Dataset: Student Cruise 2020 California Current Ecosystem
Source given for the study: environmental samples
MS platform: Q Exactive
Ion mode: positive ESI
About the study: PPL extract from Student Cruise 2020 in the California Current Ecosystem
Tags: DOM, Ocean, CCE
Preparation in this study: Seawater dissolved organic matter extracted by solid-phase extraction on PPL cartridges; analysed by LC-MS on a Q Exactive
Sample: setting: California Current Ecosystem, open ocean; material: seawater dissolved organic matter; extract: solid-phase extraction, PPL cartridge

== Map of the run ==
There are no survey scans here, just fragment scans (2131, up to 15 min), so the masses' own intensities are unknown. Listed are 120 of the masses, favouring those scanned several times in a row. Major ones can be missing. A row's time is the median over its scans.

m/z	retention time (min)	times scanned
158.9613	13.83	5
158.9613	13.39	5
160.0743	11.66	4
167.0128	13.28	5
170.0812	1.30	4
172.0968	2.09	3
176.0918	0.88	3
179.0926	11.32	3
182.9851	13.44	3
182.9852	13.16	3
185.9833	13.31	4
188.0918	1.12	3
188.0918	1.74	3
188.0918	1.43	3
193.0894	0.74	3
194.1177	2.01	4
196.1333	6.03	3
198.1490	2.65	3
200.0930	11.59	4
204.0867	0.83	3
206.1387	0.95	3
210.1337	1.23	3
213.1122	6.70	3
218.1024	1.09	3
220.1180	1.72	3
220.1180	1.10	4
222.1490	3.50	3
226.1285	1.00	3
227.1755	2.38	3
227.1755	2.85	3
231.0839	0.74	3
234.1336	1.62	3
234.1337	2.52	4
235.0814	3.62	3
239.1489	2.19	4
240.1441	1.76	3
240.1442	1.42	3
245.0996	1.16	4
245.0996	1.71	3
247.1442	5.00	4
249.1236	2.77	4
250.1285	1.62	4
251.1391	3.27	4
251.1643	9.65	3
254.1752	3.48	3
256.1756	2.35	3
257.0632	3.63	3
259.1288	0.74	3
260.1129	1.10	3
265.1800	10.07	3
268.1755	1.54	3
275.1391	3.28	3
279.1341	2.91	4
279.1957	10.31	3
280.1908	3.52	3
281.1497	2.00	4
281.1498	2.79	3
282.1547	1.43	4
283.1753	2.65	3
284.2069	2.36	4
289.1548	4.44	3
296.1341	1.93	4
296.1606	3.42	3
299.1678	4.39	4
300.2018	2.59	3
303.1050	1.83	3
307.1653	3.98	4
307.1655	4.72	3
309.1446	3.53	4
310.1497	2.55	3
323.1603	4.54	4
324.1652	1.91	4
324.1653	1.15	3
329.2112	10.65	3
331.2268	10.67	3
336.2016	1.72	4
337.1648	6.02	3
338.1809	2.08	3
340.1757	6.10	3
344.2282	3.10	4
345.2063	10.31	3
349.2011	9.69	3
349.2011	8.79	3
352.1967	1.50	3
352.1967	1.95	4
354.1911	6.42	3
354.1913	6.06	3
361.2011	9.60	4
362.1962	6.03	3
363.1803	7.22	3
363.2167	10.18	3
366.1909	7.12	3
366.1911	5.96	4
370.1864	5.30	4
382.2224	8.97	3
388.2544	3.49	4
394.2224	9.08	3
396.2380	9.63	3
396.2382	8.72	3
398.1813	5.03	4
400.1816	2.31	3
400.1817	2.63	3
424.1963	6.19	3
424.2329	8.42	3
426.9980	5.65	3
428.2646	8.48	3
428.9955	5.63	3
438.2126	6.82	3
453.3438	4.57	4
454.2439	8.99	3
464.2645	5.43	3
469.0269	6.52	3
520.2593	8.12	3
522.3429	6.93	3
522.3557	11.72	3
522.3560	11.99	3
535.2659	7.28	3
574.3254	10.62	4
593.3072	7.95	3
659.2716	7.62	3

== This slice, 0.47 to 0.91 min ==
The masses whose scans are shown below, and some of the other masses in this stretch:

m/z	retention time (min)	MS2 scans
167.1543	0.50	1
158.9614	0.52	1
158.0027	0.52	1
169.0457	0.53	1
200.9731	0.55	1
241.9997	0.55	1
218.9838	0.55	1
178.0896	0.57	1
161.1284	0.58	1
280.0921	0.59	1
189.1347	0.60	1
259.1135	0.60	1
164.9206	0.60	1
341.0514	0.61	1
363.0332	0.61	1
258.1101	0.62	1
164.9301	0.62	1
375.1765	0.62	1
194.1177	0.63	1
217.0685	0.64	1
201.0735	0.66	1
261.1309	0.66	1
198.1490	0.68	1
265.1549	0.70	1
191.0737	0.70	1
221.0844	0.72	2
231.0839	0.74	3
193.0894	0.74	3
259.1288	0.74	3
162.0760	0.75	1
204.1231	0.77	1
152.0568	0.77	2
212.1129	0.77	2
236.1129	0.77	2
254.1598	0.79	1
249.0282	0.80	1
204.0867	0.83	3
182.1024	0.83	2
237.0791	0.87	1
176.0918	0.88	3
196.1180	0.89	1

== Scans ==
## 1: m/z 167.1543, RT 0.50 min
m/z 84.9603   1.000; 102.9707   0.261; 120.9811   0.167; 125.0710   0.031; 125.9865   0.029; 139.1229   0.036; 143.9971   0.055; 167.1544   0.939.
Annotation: Tentative composition C10H19N2+. The call may need more than this one scan. Much of the strong signal is not assigned to this ion.

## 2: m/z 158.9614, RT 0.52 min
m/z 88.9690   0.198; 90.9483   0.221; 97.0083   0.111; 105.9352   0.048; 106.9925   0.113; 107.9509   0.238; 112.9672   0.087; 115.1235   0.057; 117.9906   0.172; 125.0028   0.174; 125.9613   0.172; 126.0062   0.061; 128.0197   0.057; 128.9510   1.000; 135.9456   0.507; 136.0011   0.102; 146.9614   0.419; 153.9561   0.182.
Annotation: Likely salt cluster ion. Confidence 0.80.

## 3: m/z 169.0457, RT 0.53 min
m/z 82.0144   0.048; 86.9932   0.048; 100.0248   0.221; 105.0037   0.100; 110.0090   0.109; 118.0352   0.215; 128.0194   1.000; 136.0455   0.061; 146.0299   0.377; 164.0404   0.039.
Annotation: Reads as magnesium adduct ion (MgC5H9N2O3+). Confidence 0.93.

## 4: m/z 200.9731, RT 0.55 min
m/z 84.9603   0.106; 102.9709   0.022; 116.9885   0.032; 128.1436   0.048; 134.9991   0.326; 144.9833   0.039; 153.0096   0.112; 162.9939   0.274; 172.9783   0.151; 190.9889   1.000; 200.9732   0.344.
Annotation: Reads as calcium adduct ion (CaC8H3NO3+). Confidence 0.93.

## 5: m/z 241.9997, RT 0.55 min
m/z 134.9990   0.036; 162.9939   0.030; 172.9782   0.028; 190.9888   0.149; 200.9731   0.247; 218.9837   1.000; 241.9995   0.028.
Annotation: Likely inorganic or metal-containing ion. Confidence 0.80.

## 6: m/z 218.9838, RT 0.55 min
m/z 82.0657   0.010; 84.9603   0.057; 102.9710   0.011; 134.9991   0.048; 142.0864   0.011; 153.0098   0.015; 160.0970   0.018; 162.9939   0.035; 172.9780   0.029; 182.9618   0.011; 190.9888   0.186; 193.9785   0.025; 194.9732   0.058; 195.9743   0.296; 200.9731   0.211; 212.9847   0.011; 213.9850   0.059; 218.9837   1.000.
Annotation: Likely inorganic or metal-containing ion. Confidence 0.80.

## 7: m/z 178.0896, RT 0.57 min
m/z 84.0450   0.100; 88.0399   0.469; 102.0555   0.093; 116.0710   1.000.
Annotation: Composition C7H16NO2S+; not identified further. Confidence 0.99.
Ranked candidates for C7H16NO2S [M]+: (3-amino-4-methoxy-4-oxobutyl)-dimethylsulfanium, COC(=O)C(N)CC[S+](C)C, p=31%; not listed, p=69%

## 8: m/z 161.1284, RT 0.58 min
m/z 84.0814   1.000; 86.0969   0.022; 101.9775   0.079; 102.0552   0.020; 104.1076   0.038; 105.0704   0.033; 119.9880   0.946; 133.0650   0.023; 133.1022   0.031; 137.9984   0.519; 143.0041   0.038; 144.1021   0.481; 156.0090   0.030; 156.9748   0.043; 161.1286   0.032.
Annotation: Fragments: 144.1021 C7H14NO2+, 84.0814 C5H10N+. Composition C7H17N2O2+; not identified further. Confidence 0.99.

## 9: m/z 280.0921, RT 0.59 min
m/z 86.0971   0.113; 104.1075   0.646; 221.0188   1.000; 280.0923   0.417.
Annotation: Assigned ions: 221.0188 C5H11NaO6P+, 104.1075 C5H14NO+, 86.0971 C5H12N+. C8H20NO6P, seen as [M+Na]+; assigned to Glycero-3-phosphocholine, C[N+](C)(C)CCOP(=O)([O-])OCC(O)CO. Confidence 0.98.
Ranked candidates for C8H20NO6P [M+Na]+: Glycero-3-phosphocholine, C[N+](C)(C)CCOP(=O)([O-])OCC(O)CO, p=98%; not listed, p=2%

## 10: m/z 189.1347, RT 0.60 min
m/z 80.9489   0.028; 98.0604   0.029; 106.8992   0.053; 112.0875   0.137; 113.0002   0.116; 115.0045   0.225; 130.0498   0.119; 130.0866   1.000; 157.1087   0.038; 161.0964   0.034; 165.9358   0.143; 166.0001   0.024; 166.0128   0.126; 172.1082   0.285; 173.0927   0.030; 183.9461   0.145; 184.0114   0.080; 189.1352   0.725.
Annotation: Precursor loses NH3 to 172.1082. Ion C7H17N4O2+, likely [M+H]+ of C7H16N4O2; structure open. Confidence 0.85.

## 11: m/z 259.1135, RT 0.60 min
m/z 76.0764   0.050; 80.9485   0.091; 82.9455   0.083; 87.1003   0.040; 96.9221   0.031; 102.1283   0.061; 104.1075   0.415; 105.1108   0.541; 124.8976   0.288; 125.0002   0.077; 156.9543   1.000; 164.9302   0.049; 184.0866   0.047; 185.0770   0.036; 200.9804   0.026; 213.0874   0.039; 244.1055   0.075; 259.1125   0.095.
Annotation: Tentative composition C8H21NO6P+. The selected precursor is its M+1 isotope peak.

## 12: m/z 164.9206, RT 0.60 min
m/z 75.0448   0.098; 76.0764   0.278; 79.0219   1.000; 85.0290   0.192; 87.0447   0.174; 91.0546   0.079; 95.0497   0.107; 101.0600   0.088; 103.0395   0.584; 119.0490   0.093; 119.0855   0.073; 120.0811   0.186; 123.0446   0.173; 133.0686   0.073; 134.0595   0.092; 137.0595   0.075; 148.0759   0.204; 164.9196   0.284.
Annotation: Not annotated.

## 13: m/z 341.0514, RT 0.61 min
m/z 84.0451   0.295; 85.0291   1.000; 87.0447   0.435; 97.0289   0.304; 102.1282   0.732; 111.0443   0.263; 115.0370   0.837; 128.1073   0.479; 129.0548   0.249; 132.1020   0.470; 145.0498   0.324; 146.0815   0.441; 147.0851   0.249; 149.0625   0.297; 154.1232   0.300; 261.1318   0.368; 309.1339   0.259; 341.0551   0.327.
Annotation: Small ions: 132.1020 C6H14NO2+, 128.1073 C7H14NO+, 102.1282 C6H16N+, 87.0447 C4H7O2+, 85.0291 C4H5O2+.

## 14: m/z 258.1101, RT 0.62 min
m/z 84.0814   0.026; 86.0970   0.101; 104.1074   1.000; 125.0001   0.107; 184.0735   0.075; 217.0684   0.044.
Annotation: Comes out with scan 9, and the two masses fit one molecule, C8H20NO6P, as [M+Na]+ there and [M+H]+ here. From this scan alone: Candidate ion formulas, none certain: C8H21NO6P+, score 0.68; C10H21KNO4+, score 0.19; C13H17NNaO3+, score 0.12. Assuming C8H21NO6P+: assigned product ions: 125.0001 C2H6O4P+, 104.1074 C5H14NO+, 86.0970 C5H12N+. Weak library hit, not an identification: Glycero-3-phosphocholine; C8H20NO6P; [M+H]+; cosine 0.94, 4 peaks.

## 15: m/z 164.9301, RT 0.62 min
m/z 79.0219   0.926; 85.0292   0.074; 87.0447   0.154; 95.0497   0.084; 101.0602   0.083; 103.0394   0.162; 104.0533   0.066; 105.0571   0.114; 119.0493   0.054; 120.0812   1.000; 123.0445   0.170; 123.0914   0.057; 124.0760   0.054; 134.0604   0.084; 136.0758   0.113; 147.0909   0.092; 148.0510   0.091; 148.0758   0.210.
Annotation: Unknown.

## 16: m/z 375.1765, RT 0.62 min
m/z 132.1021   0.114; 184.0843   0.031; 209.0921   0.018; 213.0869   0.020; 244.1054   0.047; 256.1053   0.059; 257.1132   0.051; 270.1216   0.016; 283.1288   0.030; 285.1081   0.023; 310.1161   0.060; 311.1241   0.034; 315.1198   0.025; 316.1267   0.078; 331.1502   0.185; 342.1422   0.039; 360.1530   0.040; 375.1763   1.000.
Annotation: Ion C16H27N2O8+, likely [M+H]+ of C16H26N2O8; structure open. Confidence 0.89.

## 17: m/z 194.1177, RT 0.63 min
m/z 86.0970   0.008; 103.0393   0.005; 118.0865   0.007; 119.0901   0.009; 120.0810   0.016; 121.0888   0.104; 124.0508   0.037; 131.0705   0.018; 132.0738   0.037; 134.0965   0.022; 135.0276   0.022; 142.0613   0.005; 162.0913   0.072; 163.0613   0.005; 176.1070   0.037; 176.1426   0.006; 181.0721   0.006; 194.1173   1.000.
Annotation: Composition C11H16NO2+; not identified further. Confidence 0.99.

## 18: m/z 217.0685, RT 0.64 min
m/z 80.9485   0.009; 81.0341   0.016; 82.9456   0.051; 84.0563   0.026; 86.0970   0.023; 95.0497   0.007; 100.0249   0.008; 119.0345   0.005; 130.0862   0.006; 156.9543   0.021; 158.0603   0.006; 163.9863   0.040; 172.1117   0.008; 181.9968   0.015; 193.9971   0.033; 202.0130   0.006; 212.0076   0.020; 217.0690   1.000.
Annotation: Likely inorganic or metal-containing ion. A better scan would help confirm this. Confidence 0.78.

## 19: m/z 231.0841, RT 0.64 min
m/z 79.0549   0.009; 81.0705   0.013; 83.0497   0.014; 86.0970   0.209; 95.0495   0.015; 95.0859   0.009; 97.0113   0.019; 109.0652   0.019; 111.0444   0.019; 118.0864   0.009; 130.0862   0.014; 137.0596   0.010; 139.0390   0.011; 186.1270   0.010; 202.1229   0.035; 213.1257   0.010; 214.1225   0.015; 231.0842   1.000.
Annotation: Small ions: 95.0495 C6H7O+, 81.0705 C6H9+.

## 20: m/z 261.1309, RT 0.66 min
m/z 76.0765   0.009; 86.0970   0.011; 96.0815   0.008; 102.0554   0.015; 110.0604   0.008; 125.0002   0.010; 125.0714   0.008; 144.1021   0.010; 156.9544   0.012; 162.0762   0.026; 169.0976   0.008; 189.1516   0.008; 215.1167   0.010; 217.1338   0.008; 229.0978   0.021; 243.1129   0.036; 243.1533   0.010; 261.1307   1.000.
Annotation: Small ions: 144.1021 C7H14NO2+, 125.0714 C6H9N2O+, 110.0604 C6H8NO+, 102.0554 C4H8NO2+, 86.0970 C5H12N+.

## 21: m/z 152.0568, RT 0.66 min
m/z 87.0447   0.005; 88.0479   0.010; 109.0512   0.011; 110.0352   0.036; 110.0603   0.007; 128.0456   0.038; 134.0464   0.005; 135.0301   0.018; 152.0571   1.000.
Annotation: C5H5N5O, seen as [M+H]+. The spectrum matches guanine, Nc1nc(=O)c2[nH]cnc2[nH]1 (MSI level 2).

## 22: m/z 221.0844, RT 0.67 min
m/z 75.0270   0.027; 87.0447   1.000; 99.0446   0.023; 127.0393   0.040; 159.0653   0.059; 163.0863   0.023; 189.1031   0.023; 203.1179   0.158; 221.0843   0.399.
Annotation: Tentative composition C9H17O4S+. Confidence 0.77.

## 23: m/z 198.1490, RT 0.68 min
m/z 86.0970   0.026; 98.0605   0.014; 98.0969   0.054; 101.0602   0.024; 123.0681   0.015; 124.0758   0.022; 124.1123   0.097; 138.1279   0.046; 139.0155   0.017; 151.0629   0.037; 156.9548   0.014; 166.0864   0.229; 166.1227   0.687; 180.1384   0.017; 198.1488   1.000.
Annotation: Fragment formulas: 166.1227 C10H16NO+, 138.1279 C9H16N+, 124.1123 C8H14N+, 98.0969 C6H12N+. Composition C11H20NO2+; not identified further. Confidence 1.00.

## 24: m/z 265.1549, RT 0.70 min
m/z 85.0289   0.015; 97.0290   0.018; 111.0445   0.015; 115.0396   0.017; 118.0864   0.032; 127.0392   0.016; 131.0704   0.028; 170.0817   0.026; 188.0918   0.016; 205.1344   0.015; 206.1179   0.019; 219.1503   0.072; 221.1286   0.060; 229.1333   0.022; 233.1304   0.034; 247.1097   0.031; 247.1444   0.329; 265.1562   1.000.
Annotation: Composition C14H21N2O3+; not identified further. Confidence 0.98.

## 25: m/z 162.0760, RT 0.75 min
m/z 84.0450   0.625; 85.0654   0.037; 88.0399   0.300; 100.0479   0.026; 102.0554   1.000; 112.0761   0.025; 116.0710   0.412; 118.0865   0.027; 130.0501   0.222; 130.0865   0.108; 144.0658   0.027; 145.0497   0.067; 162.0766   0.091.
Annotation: Fragment formulas: 116.0710 C5H10NO2+, 102.0554 C4H8NO2+, 88.0399 C3H6NO2+, 84.0450 C4H6NO+. Ion C6H12NO4+, likely [M+H]+ of C6H11NO4; structure open. Confidence 0.97.

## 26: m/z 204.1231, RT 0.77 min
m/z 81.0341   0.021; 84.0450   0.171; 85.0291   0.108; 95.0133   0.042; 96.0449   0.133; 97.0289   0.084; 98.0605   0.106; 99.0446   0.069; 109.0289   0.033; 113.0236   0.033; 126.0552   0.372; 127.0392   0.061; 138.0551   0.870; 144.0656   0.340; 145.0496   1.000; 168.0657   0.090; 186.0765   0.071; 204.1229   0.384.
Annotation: Composition C9H18NO4+; not identified further. Confidence 0.98.
Ranked candidates for C9H19NO5 [M+H-H2O]+: 3,4,5,6-tetrahydroxy-2-(propan-2-ylamino)hexanal, CC(C)NC(C=O)C(O)C(O)C(O)CO, p=6%; 6-(hydroxymethyl)-3-(propan-2-ylamino)oxane-2,4,5-triol, CC(C)NC1C(O)OC(CO)C(O)C1O, p=6%; not listed, p=88%

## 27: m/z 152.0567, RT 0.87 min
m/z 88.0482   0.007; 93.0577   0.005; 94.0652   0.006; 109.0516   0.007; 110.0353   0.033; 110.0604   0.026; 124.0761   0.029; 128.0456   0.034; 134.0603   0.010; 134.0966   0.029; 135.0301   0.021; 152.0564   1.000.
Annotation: Precursor loses NH3 to 135.0301, HNCO to 109.0516. Assigned product ions: 135.0301 C5H3N4O+, 110.0353 C4H4N3O+, 109.0516 C4H5N4+. Composition C5H6N5O+; not identified further.

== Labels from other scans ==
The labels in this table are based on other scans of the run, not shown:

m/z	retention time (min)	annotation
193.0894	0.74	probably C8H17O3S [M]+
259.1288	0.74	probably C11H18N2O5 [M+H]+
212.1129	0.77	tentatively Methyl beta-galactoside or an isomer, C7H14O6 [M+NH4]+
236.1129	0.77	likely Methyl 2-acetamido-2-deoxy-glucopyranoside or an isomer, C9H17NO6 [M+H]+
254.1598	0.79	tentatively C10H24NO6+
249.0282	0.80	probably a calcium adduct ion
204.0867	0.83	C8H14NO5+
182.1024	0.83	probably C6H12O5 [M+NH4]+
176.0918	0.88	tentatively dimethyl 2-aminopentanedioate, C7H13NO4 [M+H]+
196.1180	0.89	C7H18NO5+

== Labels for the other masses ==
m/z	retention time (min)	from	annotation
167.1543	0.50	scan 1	tentatively C10H19N2+ (the spectrum may be mixed)
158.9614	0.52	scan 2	probably a salt cluster ion
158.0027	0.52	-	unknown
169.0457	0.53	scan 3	probably a magnesium adduct ion
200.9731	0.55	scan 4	probably a calcium adduct ion
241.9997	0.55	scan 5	probably an inorganic or metal-containing ion
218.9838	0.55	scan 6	probably an inorganic or metal-containing ion
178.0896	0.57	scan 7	C7H16NO2S+
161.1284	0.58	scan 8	C7H17N2O2+
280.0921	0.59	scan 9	Glycero-3-phosphocholine, C8H20NO6P [M+Na]+
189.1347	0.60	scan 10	probably C7H16N4O2 [M+H]+
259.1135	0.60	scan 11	perhaps an isotope peak of C8H21NO6P+
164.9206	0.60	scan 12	unknown
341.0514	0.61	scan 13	unknown
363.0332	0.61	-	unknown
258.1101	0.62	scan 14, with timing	probably [M+H]+ of the molecule that gives 280.0921 (Glycero-3-phosphocholine)
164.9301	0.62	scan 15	unknown
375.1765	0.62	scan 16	probably C16H26N2O8 [M+H]+
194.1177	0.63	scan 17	C11H16NO2+
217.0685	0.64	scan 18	probably an inorganic or metal-containing ion
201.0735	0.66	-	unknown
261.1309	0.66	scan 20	unknown
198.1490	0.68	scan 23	C11H20NO2+
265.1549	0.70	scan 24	C14H21N2O3+
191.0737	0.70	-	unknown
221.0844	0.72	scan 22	tentatively C9H17O4S+
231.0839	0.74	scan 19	unknown
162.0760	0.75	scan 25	probably C6H11NO4 [M+H]+
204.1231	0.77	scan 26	C9H18NO4+
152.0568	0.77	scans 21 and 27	putatively guanine, C5H5N5O [M+H]+
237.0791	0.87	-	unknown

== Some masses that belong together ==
- At 0.59 min, 2 masses probably come from one molecule, Glycero-3-phosphocholine (C8H20NO6P): 280.0921 [M+Na]+ and 258.1101 [M+H]+.